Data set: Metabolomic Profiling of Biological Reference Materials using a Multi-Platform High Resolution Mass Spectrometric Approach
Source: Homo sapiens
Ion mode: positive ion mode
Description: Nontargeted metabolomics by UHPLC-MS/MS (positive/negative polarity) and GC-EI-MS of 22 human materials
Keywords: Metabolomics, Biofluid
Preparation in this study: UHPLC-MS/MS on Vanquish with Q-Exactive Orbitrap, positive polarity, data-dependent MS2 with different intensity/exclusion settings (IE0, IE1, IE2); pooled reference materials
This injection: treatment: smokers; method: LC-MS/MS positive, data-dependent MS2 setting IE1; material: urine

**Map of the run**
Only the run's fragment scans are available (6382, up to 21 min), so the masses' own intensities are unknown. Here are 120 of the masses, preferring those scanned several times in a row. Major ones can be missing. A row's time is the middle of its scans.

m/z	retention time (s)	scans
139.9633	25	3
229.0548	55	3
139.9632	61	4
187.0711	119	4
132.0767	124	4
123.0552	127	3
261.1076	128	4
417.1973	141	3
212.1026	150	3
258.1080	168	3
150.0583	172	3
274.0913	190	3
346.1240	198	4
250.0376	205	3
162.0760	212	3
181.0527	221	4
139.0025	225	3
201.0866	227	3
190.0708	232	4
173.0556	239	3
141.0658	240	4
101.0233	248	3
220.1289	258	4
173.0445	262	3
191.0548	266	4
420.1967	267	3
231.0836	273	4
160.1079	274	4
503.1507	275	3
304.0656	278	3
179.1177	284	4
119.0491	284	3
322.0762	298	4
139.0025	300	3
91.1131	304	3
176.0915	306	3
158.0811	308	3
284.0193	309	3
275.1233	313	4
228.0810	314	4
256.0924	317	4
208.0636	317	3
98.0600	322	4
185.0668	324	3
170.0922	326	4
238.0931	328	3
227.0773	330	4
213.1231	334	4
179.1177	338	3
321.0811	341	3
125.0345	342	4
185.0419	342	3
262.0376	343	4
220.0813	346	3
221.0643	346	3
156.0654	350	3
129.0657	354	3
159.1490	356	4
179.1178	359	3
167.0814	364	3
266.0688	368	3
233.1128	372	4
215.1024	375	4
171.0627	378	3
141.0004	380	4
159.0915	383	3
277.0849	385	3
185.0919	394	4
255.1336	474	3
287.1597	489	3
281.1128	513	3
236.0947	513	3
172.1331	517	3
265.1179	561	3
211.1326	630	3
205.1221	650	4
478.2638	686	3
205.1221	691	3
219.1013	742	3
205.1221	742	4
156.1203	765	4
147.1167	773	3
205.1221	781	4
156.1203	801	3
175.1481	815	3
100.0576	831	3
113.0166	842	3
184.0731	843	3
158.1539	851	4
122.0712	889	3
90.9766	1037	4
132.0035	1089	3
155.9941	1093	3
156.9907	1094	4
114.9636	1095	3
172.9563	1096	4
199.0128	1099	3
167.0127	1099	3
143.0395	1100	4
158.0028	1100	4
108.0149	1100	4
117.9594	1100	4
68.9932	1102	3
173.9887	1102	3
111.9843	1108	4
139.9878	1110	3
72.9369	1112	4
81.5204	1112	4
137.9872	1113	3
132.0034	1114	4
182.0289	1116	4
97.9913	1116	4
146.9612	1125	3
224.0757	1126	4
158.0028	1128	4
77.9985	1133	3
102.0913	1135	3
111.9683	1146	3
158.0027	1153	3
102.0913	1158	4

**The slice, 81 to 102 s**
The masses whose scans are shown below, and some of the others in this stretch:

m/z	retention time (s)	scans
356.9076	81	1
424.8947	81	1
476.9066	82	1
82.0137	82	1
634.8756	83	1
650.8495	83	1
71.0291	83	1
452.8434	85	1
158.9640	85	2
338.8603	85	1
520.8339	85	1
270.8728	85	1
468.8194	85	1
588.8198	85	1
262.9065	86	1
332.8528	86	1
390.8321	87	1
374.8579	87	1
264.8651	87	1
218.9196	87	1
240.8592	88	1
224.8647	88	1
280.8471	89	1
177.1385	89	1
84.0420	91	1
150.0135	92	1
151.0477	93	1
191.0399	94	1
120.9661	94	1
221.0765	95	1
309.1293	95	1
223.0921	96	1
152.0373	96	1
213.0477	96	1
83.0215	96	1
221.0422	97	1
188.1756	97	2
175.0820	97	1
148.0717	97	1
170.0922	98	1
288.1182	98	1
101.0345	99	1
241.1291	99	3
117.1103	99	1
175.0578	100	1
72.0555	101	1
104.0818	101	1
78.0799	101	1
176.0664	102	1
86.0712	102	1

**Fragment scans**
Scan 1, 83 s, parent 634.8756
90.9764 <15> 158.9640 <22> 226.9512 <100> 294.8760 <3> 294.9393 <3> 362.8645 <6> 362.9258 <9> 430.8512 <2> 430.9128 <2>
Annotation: Reads as salt cluster ion.

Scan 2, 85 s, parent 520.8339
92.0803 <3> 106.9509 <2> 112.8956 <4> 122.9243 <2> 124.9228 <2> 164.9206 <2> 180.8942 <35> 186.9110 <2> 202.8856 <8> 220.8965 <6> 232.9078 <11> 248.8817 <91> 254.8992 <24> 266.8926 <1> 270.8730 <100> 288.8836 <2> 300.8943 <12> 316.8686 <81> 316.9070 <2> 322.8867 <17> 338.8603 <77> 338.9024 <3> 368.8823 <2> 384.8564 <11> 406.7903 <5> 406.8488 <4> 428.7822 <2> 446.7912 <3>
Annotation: Reads as inorganic or metal-containing ion.

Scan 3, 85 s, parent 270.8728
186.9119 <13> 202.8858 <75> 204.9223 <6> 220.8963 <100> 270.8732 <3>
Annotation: Reads as inorganic or metal-containing ion.

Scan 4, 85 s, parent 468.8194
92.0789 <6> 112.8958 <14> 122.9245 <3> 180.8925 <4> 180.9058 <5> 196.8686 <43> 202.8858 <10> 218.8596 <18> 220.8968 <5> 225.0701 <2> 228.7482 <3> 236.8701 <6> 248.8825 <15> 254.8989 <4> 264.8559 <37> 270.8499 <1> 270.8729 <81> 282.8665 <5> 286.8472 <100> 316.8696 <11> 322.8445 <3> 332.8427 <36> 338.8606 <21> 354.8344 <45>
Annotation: Reads as inorganic or metal-containing ion.

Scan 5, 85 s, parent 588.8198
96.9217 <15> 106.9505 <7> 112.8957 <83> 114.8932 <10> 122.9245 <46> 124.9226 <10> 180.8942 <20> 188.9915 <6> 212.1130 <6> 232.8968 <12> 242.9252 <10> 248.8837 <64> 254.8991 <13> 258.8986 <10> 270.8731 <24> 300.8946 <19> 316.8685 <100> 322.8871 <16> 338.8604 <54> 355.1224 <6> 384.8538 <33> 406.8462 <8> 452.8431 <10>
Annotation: Reads as inorganic or metal-containing ion.

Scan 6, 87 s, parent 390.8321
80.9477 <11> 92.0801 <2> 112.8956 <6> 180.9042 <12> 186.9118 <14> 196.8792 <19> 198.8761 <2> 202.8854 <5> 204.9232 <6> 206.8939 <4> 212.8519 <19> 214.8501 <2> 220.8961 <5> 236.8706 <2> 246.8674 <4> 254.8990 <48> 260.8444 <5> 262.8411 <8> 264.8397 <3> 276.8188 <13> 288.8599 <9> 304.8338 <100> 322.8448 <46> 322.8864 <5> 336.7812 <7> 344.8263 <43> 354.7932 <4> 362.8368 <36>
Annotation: Reads as inorganic or metal-containing ion.

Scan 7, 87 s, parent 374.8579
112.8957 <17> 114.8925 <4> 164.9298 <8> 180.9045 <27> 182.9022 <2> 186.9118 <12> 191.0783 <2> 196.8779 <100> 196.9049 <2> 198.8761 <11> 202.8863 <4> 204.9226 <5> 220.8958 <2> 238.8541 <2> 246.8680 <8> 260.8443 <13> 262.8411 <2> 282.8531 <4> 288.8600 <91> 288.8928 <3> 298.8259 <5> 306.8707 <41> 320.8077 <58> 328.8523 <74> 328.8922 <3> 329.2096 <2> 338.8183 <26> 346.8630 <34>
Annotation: Reads as inorganic or metal-containing ion.

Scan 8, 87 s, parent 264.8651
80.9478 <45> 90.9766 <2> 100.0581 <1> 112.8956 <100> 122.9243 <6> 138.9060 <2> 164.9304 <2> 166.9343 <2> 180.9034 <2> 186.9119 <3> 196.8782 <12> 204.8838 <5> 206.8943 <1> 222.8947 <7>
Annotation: Reads as inorganic or metal-containing ion.

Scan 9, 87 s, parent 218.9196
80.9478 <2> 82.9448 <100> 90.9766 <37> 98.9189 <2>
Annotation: Ion formula probably C3HCl2F3NaO2+.
Structure candidates for C3HCl2F3O2 [M+Na]+, most likely first:
- dichloromethyl 2,2,2-trifluoroacetate, O=C(OC(Cl)Cl)C(F)(F)F 36%
- something else 64%
Fragment ions:
- 82.9448 CHCl2+

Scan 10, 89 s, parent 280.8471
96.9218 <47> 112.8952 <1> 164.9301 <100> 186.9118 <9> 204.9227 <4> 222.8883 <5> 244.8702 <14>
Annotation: Reads as inorganic or metal-containing ion.

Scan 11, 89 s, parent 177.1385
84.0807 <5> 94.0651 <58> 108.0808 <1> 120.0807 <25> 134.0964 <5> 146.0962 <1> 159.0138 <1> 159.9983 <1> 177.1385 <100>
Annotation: The ion is C11H17N2+.
Structure candidates, most likely first:
- N-Methylnicotinium, CN1CCCC1c1ccc[n+](C)c1 as [M]+ 20%
- Methylnicotine, Cc1ccc(C2CCCN2C)cn1 as [M+H]+ 6%
- something else 74%
Fragment ions:
- 177.1385 C11H17N2+ precursor
- 134.0964 C9H12N+ loss of C2H5N
- 120.0807 C8H10N+ loss of C3H7N
- 94.0651 C6H8N+ loss of C5H9N
- 84.0807 C5H10N+ loss of C6H7N

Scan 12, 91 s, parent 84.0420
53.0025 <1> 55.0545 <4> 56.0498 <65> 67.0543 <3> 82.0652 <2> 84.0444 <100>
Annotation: Not annotated.

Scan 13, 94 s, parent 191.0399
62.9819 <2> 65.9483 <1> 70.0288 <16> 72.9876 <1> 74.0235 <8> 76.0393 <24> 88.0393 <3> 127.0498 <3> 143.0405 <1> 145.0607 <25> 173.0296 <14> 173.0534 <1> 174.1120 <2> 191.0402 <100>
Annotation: Neutral losses: H2O to 173.0296.

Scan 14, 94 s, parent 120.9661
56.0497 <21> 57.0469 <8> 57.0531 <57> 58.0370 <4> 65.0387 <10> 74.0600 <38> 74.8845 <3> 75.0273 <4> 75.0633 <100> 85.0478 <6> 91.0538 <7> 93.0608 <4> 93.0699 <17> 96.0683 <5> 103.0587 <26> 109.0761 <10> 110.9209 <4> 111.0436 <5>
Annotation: Not annotated.

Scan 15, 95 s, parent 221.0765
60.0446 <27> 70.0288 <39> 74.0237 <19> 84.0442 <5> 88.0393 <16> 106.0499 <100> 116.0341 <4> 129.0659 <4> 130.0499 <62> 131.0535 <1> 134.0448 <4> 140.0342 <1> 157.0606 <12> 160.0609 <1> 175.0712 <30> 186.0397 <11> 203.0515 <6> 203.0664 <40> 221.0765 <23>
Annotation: C7H13N2O6+; most likely C7H12N2O6 as [M+H]+. No structure assigned.
Structure candidates for C7H12N2O6 [M+H]+, most likely first:
- beta-Aspartylserine, NC(CC(=O)NC(CO)C(=O)O)C(=O)O 37%
- Asp-Ser, NC(CC(=O)O)C(=O)NC(CO)C(=O)O 4%
- something else 59%
Fragment ions:
- 221.0765 C7H13N2O6+ precursor
- 203.0664 C7H11N2O5+ loss of H2O
- 186.0397 C7H8NO5+ loss of H2O + NH3
- 175.0712 C6H11N2O4+ loss of CH2O2
- 157.0606 C6H9N2O3+ loss of CH2O2 + H2O
- 130.0499 C5H8NO3+ loss of C2H5NO3
- 129.0659 C5H9N2O2+ loss of C2H4O4
- 106.0499 C3H8NO3+
- 88.0393 C3H6NO2+
- 84.0442 C4H6NO+
- 74.0237 C2H4NO2+
- 70.0288 C3H4NO+
- 60.0446 C2H6NO+

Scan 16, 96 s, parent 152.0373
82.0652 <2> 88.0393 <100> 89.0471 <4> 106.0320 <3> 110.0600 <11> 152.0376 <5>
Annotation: C4H10NO3S+; most likely C4H9NO3S as [M+H]+. No structure assigned. Class: Carboxylic acids and derivatives.
Structure candidates for C4H9NO3S [M+H]+, most likely first:
- S-Methyl-cysteine sulfoxide, C[S+]([O-])CC(N)C(=O)O 49%
- something else 51%
Fragment ions:
- 152.0376 C4H10NO3S+ precursor
- 88.0393 C3H6NO2+ loss of CH4OS

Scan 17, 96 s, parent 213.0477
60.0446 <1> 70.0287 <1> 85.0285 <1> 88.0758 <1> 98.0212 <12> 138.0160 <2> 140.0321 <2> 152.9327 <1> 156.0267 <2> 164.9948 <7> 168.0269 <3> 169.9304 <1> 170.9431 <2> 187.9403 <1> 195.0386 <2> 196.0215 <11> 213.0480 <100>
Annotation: C6H10N2NaO5+; most likely C6H10N2O5 as [M+Na]+. No structure assigned.
Structure candidates for C6H10N2O5 [M+Na]+, most likely first:
- H-ASP(GLY-OH)-OH, NC(CC(=O)NCC(=O)O)C(=O)O 47%
- NC(CC(=O)O)C(=O)NCC(=O)O 4%
- something else 49%
Fragment ions:
- 213.0480 C6H10N2NaO5+ precursor
- 196.0215 C6H7NNaO5+ loss of NH3
- 168.0269 C5H7NNaO4+ loss of CH3NO
- 156.0267 C4H7NNaO4+ loss of C2H3NO
- 140.0321 C4H7NNaO3+ loss of C2H3NO2
- 138.0160 C4H5NNaO3+ loss of C2H5NO2
- 98.0212 C2H5NNaO2+
- 88.0758 C4H10NO+
- 85.0285 C4H5O2+
- 70.0287 C3H4NO+
- 60.0446 C2H6NO+

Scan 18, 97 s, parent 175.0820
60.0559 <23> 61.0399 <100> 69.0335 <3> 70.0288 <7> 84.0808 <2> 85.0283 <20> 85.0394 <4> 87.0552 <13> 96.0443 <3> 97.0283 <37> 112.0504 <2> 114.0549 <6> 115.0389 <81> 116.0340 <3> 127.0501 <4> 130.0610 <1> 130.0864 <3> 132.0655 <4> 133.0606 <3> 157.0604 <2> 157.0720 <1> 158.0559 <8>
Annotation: Ion formula probably C5H11N4O3+. Class: Carboxylic acids and derivatives.
Structure candidates for C5H10N4O3 [M+H]+, most likely first:
- N=C(N)NC(=O)CC(N)C(=O)O (in silico) 5%
- N=C(N)NC(CC(N)=O)C(=O)O (in silico) 5%
- something else 90%
Fragment ions:
- 158.0559 C5H8N3O3+ loss of NH3
- 87.0552 C3H7N2O+ loss of C2H4N2O2
- 85.0394 C3H5N2O+ loss of C2H6N2O2
- 70.0288 C3H4NO+

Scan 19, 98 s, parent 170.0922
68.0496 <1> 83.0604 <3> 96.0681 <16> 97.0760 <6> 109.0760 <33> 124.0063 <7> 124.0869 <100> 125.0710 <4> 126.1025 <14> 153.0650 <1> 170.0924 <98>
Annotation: The ion is C7H12N3O2+. Class: Carboxylic acids and derivatives. Possibly formed in the source.
Fragment ions:
- 170.0924 C7H12N3O2+ precursor
- 126.1025 C6H12N3+ loss of CO2
- 124.0869 C6H10N3+ loss of CH2O2
- 109.0760 C6H9N2+ loss of CH3NO2
- 97.0760 C5H9N2+ loss of C2H3NO2

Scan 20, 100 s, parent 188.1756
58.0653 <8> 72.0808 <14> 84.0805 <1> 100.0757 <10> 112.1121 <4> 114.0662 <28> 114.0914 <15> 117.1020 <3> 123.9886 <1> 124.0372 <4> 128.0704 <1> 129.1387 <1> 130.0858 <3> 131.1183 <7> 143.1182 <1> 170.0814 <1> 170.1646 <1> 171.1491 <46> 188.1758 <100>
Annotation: Best structure, with high confidence: N8-Acetylspermidine, CC(=O)NCCCCNCCCN (C9H21N3O, [M+H]+). Class: Carboximidic acids and derivatives.
Structure candidates for C9H21N3O [M+H]+, most likely first:
- N8-Acetylspermidine, CC(=O)NCCCCNCCCN 93%
- something else 7%
Fragment ions:
- 188.1758 C9H22N3O+ precursor
- 171.1491 C9H19N2O+ loss of NH3
- 131.1183 C6H15N2O+ from *NCCCCNC(C)=O
- 117.1020 C5H13N2O+ loss of C4H9N
- 114.0914 C6H12NO+ from *CCCCNC(C)=O
- 112.1121 C7H14N+ loss of C2H8N2O
- 100.0757 C5H10NO+ from *CCCNC(C)=O
- 72.0808 C4H10N+
- 58.0653 C3H8N+

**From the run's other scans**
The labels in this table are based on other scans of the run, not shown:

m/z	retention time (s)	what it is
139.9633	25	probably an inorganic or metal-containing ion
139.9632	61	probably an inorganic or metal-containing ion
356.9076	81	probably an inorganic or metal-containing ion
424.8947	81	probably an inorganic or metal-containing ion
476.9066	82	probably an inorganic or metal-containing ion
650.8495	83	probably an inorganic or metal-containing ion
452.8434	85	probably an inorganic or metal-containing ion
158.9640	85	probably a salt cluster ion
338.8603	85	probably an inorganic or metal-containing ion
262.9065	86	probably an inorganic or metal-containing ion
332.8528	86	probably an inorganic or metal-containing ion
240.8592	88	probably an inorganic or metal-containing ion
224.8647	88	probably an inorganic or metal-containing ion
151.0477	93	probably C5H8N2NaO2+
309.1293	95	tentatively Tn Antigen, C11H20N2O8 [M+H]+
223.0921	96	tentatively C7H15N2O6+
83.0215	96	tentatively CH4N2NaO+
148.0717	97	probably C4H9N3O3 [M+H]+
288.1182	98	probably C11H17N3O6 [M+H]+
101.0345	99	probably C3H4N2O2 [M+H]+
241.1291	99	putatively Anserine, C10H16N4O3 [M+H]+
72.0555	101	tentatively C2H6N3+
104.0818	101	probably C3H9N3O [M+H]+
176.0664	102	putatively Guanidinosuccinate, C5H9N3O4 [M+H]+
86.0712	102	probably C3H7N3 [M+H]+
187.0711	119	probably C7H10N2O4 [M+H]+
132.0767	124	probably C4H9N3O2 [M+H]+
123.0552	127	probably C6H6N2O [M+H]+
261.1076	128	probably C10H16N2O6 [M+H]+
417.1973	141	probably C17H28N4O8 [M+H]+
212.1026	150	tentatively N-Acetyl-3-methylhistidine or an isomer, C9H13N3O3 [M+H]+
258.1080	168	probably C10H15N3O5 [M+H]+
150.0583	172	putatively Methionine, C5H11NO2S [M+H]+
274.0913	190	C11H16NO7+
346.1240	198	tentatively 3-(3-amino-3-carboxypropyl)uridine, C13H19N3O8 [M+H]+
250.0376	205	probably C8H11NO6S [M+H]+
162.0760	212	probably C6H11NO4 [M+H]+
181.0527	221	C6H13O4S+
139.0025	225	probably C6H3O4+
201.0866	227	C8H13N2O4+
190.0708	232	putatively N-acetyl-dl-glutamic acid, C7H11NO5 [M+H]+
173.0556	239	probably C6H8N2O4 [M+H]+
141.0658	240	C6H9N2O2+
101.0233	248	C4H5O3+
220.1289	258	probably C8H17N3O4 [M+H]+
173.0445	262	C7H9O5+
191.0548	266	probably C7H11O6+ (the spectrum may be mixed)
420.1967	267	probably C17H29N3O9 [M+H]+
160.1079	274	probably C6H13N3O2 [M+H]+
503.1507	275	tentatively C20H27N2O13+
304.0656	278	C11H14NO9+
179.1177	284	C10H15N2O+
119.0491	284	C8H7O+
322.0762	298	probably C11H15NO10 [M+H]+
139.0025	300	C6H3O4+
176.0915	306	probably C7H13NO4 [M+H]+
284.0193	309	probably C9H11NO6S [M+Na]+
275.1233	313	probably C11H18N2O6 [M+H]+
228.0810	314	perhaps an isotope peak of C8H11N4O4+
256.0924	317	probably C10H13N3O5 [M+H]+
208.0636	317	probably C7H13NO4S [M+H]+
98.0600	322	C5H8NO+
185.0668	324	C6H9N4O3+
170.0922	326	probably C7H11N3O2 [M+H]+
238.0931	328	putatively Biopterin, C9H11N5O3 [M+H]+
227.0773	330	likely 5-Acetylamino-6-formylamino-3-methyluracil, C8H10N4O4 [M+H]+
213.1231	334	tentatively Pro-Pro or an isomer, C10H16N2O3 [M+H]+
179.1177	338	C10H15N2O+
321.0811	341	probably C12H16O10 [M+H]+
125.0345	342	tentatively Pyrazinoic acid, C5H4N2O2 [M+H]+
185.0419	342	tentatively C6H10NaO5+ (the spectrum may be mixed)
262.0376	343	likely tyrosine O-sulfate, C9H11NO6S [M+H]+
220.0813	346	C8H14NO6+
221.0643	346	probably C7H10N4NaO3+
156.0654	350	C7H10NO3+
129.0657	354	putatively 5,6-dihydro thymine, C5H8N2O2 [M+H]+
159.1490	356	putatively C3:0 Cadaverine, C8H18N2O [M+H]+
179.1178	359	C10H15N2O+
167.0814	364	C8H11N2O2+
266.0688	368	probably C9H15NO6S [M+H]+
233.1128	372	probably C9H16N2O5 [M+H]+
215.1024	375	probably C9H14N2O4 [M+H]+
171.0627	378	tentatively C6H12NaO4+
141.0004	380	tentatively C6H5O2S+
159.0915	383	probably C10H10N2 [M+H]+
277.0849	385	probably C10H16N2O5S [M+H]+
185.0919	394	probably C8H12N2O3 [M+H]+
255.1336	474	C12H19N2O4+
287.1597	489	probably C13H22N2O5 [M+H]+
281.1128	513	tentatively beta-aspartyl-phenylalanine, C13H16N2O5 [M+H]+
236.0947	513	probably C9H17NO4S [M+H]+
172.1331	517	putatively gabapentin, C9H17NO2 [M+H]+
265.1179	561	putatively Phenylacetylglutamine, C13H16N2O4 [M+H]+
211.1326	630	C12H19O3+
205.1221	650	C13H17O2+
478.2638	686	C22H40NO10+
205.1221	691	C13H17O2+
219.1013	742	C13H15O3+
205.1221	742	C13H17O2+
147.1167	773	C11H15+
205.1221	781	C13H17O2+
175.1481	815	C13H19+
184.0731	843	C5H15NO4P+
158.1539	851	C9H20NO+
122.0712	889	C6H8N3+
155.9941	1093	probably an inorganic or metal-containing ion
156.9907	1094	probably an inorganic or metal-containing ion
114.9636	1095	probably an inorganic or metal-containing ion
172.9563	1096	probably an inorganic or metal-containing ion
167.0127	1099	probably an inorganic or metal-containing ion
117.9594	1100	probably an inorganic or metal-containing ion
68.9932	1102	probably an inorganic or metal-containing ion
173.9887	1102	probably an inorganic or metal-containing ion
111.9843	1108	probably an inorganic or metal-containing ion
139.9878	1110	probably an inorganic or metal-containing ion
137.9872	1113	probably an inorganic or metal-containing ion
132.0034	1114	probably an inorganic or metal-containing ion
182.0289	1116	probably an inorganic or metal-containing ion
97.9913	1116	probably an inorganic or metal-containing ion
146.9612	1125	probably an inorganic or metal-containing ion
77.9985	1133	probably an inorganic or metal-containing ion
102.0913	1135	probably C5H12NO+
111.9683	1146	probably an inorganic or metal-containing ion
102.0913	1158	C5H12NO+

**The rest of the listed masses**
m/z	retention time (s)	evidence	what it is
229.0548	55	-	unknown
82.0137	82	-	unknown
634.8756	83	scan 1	probably a salt cluster ion
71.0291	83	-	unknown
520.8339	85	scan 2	probably an inorganic or metal-containing ion
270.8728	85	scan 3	probably an inorganic or metal-containing ion
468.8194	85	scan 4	probably an inorganic or metal-containing ion
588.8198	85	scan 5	probably an inorganic or metal-containing ion
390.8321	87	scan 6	probably an inorganic or metal-containing ion
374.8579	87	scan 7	probably an inorganic or metal-containing ion
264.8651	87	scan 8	probably an inorganic or metal-containing ion
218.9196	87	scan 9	tentatively C3HCl2F3NaO2+
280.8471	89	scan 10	probably an inorganic or metal-containing ion
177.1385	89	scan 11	C11H17N2+
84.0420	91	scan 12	unknown
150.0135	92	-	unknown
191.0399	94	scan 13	unknown
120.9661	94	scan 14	unknown
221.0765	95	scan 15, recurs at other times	probably C7H12N2O6 [M+H]+ (perhaps background, or a peak's tail)
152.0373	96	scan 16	probably C4H9NO3S [M+H]+
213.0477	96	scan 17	probably C6H10N2O5 [M+Na]+
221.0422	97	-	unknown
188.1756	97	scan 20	N8-Acetylspermidine, C9H21N3O [M+H]+
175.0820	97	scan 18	tentatively C5H11N4O3+
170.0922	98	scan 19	C7H12N3O2+
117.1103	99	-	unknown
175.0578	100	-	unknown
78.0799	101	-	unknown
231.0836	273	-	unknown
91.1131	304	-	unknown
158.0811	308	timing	probably [M+H-H2O]+ of the molecule that gives 176.0915 (C7H13NO4)
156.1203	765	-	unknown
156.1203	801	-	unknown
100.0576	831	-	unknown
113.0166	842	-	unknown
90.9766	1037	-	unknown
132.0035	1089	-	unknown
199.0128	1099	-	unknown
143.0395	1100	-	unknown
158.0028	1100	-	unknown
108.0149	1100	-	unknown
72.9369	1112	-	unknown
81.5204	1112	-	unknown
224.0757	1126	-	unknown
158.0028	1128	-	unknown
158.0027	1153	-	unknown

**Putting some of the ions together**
- At 306 s, 2 masses probably come from one molecule, C7H13NO4: 176.0915 [M+H]+ and 158.0811 [M+H-H2O]+.